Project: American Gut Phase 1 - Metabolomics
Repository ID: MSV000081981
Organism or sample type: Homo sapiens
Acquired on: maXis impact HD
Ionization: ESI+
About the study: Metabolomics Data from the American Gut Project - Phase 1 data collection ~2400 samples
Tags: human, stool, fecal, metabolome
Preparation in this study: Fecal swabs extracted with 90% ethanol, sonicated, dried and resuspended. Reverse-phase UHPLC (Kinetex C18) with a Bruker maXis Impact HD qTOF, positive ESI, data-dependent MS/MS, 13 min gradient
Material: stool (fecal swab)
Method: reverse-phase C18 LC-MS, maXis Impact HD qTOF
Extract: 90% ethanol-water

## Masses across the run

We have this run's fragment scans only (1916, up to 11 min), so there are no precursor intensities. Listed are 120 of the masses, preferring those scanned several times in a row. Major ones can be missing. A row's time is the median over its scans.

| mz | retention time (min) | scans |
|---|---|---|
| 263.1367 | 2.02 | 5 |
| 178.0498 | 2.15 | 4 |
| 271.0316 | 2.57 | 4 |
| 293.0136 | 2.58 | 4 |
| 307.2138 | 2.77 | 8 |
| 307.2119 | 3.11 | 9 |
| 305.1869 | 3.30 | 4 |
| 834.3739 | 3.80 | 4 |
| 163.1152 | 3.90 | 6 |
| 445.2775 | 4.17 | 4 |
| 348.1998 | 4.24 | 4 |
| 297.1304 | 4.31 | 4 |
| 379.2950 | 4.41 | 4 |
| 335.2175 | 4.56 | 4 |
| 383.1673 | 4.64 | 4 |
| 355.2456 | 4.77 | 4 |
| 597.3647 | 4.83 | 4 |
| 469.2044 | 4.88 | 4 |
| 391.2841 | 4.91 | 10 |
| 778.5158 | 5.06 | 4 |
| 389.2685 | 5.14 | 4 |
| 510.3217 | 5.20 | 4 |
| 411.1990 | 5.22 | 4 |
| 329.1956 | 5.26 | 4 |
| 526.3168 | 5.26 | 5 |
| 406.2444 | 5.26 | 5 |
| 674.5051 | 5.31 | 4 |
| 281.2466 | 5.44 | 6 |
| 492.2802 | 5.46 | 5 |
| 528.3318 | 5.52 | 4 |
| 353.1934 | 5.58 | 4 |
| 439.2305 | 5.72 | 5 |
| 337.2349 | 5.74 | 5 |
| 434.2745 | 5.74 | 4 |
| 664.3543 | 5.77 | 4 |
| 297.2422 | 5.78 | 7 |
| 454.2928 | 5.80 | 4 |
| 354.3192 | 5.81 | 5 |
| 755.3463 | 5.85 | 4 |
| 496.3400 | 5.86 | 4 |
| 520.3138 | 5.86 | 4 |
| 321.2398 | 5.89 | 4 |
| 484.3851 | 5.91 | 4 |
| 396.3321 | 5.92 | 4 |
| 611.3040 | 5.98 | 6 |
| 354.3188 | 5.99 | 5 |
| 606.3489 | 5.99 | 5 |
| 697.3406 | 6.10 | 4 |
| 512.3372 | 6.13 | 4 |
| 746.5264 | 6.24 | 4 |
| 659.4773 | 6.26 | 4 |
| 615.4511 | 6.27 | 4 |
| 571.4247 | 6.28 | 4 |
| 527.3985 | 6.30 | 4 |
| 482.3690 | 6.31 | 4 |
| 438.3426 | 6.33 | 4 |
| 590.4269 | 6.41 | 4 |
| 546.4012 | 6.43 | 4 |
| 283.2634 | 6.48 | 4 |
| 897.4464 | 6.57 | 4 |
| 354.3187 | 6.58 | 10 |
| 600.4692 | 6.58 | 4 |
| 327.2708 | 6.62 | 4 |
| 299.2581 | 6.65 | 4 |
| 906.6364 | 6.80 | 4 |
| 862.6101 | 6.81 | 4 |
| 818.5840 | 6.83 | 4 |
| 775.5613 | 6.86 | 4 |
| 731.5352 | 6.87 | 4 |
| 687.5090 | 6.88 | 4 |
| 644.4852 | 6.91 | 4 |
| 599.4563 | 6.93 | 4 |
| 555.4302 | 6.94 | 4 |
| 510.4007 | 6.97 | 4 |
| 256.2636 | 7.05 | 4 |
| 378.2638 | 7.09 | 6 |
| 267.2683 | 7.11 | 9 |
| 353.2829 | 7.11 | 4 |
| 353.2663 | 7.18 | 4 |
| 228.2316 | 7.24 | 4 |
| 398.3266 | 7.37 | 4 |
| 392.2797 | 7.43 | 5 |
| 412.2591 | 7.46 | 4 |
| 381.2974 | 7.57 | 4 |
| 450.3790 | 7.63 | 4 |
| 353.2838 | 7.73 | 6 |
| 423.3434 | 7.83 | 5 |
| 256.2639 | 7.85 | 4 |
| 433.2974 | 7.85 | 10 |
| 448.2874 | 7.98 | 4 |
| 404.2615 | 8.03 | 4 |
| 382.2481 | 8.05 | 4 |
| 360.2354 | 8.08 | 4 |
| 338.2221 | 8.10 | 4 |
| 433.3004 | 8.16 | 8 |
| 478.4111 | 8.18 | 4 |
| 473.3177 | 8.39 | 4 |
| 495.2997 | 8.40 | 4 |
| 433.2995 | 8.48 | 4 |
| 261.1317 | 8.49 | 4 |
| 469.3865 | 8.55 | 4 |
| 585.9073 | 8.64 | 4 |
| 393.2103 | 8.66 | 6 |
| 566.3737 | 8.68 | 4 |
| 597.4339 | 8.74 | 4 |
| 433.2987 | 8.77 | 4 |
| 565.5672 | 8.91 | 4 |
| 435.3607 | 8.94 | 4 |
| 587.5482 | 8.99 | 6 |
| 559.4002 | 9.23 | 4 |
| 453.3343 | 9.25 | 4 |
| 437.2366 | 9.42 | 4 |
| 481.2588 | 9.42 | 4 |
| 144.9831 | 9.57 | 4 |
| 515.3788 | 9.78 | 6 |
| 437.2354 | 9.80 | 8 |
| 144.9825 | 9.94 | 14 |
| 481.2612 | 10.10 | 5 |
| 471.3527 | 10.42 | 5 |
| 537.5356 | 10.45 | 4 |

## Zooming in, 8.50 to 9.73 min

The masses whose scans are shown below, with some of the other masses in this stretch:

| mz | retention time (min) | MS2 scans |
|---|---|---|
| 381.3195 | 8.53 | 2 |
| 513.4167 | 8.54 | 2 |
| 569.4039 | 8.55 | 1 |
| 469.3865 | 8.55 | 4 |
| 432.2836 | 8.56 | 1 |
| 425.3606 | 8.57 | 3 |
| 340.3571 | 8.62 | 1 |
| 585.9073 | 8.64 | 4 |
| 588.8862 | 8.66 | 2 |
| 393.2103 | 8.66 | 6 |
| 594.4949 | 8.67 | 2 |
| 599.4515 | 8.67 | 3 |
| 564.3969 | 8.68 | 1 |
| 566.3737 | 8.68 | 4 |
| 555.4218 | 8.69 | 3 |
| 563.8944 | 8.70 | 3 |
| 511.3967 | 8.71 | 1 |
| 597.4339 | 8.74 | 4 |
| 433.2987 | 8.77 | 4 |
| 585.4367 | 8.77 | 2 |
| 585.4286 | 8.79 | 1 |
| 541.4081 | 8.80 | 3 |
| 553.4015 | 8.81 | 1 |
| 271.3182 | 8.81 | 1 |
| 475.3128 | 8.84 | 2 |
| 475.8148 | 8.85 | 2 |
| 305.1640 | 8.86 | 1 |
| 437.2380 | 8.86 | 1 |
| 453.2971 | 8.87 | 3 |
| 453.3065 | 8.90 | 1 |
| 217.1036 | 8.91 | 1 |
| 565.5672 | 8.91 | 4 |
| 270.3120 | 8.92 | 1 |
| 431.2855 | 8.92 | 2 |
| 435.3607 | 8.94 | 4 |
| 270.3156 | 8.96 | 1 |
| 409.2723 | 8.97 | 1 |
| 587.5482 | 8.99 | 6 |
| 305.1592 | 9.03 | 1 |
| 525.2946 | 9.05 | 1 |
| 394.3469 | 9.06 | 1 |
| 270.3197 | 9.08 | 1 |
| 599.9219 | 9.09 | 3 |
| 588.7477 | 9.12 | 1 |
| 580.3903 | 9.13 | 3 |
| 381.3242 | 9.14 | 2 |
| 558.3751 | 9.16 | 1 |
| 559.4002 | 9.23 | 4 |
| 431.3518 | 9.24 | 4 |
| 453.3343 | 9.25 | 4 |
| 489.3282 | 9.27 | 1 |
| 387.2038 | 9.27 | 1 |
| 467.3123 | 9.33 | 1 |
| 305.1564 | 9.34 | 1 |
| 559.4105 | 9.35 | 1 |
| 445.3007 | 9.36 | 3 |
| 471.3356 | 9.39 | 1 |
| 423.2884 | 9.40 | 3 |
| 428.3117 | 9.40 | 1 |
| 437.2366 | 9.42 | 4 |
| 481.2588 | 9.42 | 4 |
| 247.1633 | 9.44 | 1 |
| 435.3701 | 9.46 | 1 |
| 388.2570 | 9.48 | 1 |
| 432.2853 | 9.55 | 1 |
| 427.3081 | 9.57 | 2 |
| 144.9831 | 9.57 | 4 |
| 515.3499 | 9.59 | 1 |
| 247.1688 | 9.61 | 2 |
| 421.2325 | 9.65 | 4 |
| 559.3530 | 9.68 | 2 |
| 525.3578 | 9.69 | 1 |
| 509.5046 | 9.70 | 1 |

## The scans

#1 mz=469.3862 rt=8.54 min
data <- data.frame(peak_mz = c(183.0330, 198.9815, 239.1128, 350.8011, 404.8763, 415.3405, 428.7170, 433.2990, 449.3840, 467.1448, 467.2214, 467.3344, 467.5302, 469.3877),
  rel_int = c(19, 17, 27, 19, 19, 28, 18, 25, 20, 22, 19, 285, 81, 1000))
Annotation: Tentative composition C26H54NaO5+. Another ion of the same compound would help confirm this.

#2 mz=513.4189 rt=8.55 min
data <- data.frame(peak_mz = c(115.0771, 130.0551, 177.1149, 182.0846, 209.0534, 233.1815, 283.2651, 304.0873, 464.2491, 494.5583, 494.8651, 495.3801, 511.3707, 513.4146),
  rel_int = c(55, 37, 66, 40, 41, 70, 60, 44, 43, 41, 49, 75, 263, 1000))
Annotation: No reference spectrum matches. Formula: undetermined.

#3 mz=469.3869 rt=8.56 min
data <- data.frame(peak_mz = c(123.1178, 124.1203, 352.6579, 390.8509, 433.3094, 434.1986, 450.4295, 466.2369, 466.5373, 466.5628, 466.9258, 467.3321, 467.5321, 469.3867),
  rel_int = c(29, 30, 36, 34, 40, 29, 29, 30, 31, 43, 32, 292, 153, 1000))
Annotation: The ion is C26H54NaO5+. Another ion of the same compound would help confirm this.

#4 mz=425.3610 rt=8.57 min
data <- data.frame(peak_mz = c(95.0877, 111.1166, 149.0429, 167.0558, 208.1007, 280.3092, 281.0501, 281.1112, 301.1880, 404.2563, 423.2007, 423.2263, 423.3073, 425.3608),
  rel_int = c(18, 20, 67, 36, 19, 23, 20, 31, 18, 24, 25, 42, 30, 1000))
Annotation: Tentative composition C26H49O4+. This scan alone may not settle the call.

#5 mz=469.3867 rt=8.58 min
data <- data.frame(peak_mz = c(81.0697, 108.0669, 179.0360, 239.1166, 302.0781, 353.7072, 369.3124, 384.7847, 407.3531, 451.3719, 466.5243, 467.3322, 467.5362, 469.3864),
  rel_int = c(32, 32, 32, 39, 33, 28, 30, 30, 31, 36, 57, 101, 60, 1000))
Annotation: Tentative composition C26H54NaO5+. Another ion of the same compound would help confirm this.

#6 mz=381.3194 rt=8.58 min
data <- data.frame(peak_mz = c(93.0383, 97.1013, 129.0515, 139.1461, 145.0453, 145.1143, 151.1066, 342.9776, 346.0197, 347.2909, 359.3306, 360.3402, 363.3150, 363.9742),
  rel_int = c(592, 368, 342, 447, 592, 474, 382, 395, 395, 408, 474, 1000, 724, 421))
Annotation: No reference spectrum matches. Formula: undetermined. By mass alone: 151.1066 C5H15N2O3+, 97.1013 C7H13+.

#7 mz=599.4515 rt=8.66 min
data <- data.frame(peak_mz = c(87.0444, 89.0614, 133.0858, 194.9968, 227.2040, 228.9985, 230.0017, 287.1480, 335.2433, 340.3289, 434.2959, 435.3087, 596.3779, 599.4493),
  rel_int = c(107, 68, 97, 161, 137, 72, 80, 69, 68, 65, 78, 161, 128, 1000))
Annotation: Tentative composition C32H64NaO8+. Another ion of the same compound would help confirm this.

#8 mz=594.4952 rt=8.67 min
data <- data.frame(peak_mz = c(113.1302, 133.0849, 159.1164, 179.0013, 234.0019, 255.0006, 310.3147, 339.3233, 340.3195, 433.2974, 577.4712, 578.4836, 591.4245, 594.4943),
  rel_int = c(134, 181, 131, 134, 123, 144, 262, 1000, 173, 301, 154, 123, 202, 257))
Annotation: Tentative composition C32H68NO8+. This scan alone may not settle the call. Some main peaks are unassigned, so the spectrum may be mixed.

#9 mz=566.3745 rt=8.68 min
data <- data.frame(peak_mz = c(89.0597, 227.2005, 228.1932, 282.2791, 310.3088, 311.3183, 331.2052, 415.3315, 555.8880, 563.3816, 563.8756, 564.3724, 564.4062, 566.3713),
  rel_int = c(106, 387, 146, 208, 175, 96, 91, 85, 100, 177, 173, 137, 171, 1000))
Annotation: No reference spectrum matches. Formula: undetermined. By mass alone: 89.0597 C4H9O2+. Commonly read as 89.0597 (polyethylene glycol unit), though other structures fit.

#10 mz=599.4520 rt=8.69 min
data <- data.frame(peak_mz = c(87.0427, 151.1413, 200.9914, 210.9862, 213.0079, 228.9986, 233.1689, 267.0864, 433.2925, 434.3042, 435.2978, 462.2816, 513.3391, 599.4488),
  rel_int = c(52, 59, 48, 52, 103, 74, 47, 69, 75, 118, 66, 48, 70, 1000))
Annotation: Tentative composition C32H64NaO8+. Another ion of the same compound would help confirm this.

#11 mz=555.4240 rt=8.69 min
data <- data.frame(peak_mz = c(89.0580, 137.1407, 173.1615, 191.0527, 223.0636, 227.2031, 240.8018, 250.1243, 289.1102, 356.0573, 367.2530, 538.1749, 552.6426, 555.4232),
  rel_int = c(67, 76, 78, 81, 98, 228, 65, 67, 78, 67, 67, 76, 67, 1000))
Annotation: The ion is C30H60NaO7+. This scan alone may not settle the call.

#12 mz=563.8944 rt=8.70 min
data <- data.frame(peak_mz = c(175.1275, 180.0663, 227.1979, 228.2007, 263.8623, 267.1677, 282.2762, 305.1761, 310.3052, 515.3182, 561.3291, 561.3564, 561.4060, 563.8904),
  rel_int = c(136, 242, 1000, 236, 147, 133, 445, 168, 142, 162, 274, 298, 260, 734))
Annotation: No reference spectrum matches. Formula: undetermined.

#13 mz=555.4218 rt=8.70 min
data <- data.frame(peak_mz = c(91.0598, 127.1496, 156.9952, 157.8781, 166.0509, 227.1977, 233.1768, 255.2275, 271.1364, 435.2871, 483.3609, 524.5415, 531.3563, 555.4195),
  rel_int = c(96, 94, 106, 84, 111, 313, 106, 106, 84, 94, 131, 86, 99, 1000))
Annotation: The ion is C30H60NaO7+. This scan alone may not settle the call.

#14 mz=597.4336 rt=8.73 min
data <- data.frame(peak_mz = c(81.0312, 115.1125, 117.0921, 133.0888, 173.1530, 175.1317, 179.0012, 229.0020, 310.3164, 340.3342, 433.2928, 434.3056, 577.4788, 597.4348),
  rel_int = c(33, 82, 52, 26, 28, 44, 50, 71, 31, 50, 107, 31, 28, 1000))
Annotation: Tentative composition C32H62NaO8+. Another ion of the same compound would help confirm this.

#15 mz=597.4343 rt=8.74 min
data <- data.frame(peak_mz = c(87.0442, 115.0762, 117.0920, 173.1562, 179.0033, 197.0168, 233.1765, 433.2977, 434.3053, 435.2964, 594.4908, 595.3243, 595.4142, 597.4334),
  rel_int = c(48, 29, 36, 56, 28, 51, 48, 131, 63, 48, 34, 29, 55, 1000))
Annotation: Tentative composition C32H62NaO8+. Another ion of the same compound would help confirm this.

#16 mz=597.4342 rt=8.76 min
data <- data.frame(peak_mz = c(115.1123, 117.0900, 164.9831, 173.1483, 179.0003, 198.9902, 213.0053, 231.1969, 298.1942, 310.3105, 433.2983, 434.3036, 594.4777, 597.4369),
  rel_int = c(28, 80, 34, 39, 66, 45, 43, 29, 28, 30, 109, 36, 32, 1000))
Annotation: Tentative composition C32H62NaO8+. Another ion of the same compound would help confirm this.

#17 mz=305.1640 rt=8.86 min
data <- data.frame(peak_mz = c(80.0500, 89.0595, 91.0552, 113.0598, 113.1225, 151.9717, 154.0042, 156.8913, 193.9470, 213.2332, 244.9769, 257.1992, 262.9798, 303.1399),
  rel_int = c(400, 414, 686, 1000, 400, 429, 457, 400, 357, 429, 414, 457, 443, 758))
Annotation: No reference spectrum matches. Formula: undetermined. By mass alone: 113.0598 C6H9O2+, 89.0595 C4H9O2+, 80.0500 C5H6N+. Commonly read as 89.0595 (polyethylene glycol unit), though other structures fit.

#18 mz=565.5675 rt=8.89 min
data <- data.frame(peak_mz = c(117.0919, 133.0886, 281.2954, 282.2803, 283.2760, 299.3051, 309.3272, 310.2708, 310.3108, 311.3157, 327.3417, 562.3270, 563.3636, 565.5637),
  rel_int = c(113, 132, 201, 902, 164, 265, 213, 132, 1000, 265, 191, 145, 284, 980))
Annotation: Tentative composition C36H73N2O2+.
Chance of each structure for C36H72N2O2 [M+H]+: N-[2-(hexadecanoylamino)ethyl]octadecanamide, CCCCCCCCCCCCCCCCCC(=O)NCCNC(=O)CCCCCCCCCCCCCCC: 29% | N-[4-(hexadecanoylamino)butyl]hexadecanamide, CCCCCCCCCCCCCCCC(=O)NCCCCNC(=O)CCCCCCCCCCCCCCC: 12% | not listed: 59%
Peaks: 281.2954 C18H37N2+ | 282.2803 C18H36NO+ | 299.3051 C18H39N2O+ | 309.3272 C20H41N2+ | 310.3108 C20H40NO+ | 565.5637 C36H73N2O2+ precursor

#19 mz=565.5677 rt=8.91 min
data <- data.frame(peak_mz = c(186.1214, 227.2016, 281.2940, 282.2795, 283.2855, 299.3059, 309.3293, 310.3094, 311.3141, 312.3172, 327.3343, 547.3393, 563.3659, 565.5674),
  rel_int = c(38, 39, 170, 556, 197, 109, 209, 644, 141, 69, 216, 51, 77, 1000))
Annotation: Likely N-[2-(hexadecanoylamino)ethyl]octadecanamide, CCCCCCCCCCCCCCCCCC(=O)NCCNC(=O)CCCCCCCCCCCCCCC or a close isomer (C36H72N2O2, [M+H]+). This scan alone may not settle the call.
Peaks: 281.2940 C18H37N2+ | 282.2795 C18H36NO+ | 299.3059 C18H39N2O+ | 310.3094 C20H40NO+ | 327.3343 C20H43N2O+ | 565.5674 C36H73N2O2+ precursor

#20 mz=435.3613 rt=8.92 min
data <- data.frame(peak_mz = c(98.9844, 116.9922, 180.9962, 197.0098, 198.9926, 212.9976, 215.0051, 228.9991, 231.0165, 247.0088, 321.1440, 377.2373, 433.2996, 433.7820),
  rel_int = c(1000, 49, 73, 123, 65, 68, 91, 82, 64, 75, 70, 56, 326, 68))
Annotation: Tentative composition C24H52O4P+. Likely class: Organic phosphoric acids and derivatives.
Chance of each structure for C24H51O4P [M+H]+: Tris(2-ethylhexyl)phosphate, CCCCC(CC)COP(=O)(OCC(CC)CCCC)OCC(CC)CCCC: 25% | not listed: 75%
Peaks: 98.9844 H4O4P+

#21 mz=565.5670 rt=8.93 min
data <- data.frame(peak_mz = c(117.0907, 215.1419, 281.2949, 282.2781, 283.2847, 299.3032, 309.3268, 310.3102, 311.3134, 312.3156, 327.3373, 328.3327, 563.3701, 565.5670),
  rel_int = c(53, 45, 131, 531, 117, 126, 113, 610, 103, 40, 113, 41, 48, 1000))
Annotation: Likely N-[2-(hexadecanoylamino)ethyl]octadecanamide, CCCCCCCCCCCCCCCCCC(=O)NCCNC(=O)CCCCCCCCCCCCCCC or a close isomer (C36H72N2O2, [M+H]+).
Peaks: 117.0907 C6H13O2+ | 281.2949 C18H37N2+ | 282.2781 C18H36NO+ | 309.3268 C20H41N2+ | 310.3102 C20H40NO+ | 327.3373 C20H43N2O+ | 565.5670 C36H73N2O2+ precursor

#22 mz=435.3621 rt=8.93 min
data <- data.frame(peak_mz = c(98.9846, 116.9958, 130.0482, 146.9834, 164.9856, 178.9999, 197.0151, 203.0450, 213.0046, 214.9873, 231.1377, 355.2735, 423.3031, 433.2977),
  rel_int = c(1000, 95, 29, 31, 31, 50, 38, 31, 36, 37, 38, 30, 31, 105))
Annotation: Tentatively Tris(2-ethylhexyl)phosphate, CCCCC(CC)COP(=O)(OCC(CC)CCCC)OCC(CC)CCCC (C24H51O4P, [M+H]+).
Chance of each structure for C24H51O4P [M+H]+: Tris(2-ethylhexyl)phosphate, CCCCC(CC)COP(=O)(OCC(CC)CCCC)OCC(CC)CCCC: 63% | dodecyl dihexyl phosphate, CCCCCCCCCCCCOP(=O)(OCCCCCC)OCCCCCC: 8% | trioctyl phosphate, CCCCCCCCOP(=O)(OCCCCCCCC)OCCCCCCCC: 6% | didodecyl hydrogen phosphate, CCCCCCCCCCCCOP(=O)(O)OCCCCCCCCCCCC: 3% | not listed: 20%
Peaks: 98.9846 H4O4P+

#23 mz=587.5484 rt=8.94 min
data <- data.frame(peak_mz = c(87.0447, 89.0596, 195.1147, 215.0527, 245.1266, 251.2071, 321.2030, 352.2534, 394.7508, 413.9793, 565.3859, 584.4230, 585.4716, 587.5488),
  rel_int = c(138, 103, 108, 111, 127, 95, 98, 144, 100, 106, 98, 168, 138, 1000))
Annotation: Elutes with scan 19, and the two masses fit one molecule, C36H72N2O2, as [M+H]+ there and [M+Na]+ here. The ion is then C36H72N2NaO2+.

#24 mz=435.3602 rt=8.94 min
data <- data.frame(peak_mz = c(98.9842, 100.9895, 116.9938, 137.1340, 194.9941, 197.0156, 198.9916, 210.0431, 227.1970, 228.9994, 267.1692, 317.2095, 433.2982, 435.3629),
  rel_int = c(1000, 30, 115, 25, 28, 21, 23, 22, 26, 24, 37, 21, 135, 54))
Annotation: Tentatively Tris(2-ethylhexyl)phosphate, CCCCC(CC)COP(=O)(OCC(CC)CCCC)OCC(CC)CCCC (C24H51O4P, [M+H]+). Likely class: Organic phosphoric acids and derivatives.
Chance of each structure for C24H51O4P [M+H]+: Tris(2-ethylhexyl)phosphate, CCCCC(CC)COP(=O)(OCC(CC)CCCC)OCC(CC)CCCC: 64% | dodecyl dihexyl phosphate, CCCCCCCCCCCCOP(=O)(OCCCCCC)OCCCCCC: 5% | not listed: 31%
Peaks: 98.9842 H4O4P+ | 435.3629 C24H52O4P+ precursor

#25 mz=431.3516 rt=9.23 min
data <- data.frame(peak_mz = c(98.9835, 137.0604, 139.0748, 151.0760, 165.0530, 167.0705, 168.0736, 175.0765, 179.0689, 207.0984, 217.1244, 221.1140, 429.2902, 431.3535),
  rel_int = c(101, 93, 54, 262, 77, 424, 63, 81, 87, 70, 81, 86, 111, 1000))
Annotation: The ion is C28H47O3+.
Peaks: 137.0604 C8H9O2+ | 139.0748 C8H11O2+ | 151.0760 C9H11O2+ | 167.0705 C9H11O3+ | 179.0689 C10H11O3+ | 431.3535 C28H47O3+ precursor

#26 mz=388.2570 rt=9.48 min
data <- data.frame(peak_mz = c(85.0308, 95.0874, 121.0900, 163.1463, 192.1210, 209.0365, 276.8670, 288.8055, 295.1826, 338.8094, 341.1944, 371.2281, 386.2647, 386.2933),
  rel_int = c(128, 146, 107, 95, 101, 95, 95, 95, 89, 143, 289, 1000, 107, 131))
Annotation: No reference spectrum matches. Formula candidates: C20H35N3NaO3+, score 0.14.

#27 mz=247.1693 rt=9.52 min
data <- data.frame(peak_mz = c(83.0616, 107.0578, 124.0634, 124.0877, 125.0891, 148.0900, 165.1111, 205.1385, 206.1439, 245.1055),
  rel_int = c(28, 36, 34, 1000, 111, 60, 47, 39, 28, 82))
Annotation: Tentative composition C16H23O2+. This scan alone may not settle the call.

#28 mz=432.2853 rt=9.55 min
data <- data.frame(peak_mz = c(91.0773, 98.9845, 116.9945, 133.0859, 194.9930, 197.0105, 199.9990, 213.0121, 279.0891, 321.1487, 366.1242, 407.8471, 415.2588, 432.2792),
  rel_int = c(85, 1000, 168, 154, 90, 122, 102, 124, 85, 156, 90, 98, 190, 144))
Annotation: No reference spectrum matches. Formula: undetermined. Losses from the precursor: NH3 to 415.2588. By mass alone: 133.0859 C6H13O3+. Commonly read as 133.0859 (polyethylene glycol unit), though other structures fit.

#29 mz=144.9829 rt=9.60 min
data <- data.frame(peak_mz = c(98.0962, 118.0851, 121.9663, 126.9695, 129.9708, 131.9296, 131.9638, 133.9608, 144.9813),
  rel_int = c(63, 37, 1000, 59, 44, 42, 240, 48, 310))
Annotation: Likely inorganic or metal-containing ion.

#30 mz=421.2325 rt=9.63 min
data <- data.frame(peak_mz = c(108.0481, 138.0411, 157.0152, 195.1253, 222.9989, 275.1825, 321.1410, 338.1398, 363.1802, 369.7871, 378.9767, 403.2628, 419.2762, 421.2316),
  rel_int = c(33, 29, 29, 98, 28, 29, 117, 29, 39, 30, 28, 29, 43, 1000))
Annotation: Tentative composition C18H39NaO7P+. This scan alone may not settle the call.

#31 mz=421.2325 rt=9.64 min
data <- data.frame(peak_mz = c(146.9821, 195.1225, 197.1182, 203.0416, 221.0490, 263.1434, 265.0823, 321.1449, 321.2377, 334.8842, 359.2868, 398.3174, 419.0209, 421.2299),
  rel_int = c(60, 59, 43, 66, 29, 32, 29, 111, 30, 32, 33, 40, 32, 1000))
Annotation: Tentatively Tri(butoxyethyl)phosphate, CCCCOCCOP(=O)(OCCOCCCC)OCCOCCCC (C18H39O7P, [M+Na]+).

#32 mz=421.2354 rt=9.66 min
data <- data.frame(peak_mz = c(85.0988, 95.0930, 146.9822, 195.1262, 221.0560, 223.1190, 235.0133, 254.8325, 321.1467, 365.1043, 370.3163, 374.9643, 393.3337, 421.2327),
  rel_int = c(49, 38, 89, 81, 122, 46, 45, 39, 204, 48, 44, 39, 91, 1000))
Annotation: Tentative composition C18H39NaO7P+. This scan alone may not settle the call.

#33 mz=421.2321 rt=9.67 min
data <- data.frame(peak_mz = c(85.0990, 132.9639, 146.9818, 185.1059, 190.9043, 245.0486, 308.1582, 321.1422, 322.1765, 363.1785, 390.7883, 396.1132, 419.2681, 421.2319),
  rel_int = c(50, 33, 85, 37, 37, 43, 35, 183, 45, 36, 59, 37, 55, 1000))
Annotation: Tentatively Tri(butoxyethyl)phosphate, CCCCOCCOP(=O)(OCCOCCCC)OCCOCCCC (C18H39O7P, [M+Na]+).

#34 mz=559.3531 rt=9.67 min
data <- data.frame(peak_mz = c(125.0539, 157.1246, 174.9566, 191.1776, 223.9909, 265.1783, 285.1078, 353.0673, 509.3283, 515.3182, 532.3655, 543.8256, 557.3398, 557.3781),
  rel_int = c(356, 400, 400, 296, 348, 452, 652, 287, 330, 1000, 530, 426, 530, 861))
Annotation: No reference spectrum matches. Formula: undetermined.

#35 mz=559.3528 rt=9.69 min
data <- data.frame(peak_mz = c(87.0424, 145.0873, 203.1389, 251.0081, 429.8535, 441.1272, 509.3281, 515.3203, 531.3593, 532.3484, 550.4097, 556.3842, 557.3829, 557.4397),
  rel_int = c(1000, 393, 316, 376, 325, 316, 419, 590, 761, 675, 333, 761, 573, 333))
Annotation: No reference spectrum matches. Formula: undetermined. Losses from the precursor: CO to 531.3593.

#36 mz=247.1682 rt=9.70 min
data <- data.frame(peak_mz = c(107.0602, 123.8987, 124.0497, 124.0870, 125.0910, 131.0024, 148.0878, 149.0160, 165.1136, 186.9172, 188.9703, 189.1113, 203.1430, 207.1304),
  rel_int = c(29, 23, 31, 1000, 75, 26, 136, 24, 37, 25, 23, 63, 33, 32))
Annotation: The ion is C16H23O2+. This scan alone may not settle the call.

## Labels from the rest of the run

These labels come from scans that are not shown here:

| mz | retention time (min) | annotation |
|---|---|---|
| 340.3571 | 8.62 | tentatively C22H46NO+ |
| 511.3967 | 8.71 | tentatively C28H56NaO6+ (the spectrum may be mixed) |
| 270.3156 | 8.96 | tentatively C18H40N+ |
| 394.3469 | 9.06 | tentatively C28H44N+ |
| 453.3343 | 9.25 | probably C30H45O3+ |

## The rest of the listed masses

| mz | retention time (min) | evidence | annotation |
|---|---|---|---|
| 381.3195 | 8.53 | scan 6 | unknown |
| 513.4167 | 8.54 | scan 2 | unknown |
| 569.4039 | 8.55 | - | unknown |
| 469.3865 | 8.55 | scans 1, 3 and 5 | tentatively C26H54NaO5+ |
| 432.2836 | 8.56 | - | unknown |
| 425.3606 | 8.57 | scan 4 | tentatively C26H49O4+ |
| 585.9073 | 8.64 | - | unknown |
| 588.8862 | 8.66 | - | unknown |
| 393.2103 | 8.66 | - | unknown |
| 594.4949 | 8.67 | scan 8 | tentatively C32H68NO8+ (the spectrum may be mixed) |
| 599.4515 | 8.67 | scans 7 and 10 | tentatively C32H64NaO8+ |
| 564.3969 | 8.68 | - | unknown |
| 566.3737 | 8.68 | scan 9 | unknown |
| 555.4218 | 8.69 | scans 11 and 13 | probably C30H60NaO7+ |
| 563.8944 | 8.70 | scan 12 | unknown |
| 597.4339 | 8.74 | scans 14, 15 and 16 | tentatively C32H62NaO8+ |
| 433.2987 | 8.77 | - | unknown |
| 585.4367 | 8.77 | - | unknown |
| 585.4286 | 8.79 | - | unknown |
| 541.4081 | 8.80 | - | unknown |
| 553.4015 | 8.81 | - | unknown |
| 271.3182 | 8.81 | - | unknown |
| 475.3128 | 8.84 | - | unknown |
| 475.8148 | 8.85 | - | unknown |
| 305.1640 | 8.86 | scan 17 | unknown |
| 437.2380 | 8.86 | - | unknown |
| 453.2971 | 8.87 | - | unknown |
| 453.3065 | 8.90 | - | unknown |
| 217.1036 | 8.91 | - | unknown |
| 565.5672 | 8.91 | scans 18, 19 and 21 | likely N-[2-(hexadecanoylamino)ethyl]octadecanamide or an isomer, C36H72N2O2 [M+H]+, usually a lab contaminant |
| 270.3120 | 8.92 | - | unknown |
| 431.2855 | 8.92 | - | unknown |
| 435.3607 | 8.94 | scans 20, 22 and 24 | tentatively Tris(2-ethylhexyl)phosphate, C24H51O4P [M+H]+, usually a lab contaminant |
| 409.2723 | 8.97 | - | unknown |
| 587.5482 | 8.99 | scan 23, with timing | probably [M+Na]+ of the molecule that gives 565.5672 (likely N-[2-(hexadecanoylamino)ethyl]octadecanamide or an isomer), usually a lab contaminant |
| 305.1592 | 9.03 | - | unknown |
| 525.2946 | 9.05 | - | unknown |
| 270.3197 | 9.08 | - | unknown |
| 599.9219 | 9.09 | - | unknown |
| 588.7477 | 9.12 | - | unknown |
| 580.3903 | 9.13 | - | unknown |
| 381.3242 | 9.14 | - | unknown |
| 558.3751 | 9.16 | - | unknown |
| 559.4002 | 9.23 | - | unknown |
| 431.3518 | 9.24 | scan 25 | C28H47O3+ |
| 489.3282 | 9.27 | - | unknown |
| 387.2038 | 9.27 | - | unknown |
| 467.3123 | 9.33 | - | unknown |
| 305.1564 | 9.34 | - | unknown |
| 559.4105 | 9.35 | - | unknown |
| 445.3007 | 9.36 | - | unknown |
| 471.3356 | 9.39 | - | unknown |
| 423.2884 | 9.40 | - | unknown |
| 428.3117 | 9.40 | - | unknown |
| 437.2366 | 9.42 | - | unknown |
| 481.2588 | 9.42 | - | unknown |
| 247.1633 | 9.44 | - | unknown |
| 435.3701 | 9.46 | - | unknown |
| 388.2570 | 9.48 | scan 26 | unknown |
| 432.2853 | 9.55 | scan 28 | unknown |
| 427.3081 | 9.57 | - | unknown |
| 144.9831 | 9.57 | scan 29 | probably an inorganic or metal-containing ion |
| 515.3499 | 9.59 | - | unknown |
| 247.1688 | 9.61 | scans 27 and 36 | tentatively C16H23O2+ |
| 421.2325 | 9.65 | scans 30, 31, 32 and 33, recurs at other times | tentatively Tri(butoxyethyl)phosphate, C18H39O7P [M+Na]+, usually a lab contaminant (perhaps background, or a peak's tail) |
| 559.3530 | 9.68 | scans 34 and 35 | unknown |
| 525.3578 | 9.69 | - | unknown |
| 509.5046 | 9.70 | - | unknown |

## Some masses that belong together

- At 8.91 min, 2 masses probably come from one molecule, likely N-[2-(hexadecanoylamino)ethyl]octadecanamide or an isomer (C36H72N2O2), usually a lab contaminant: 565.5672 [M+H]+ and 587.5482 [M+Na]+.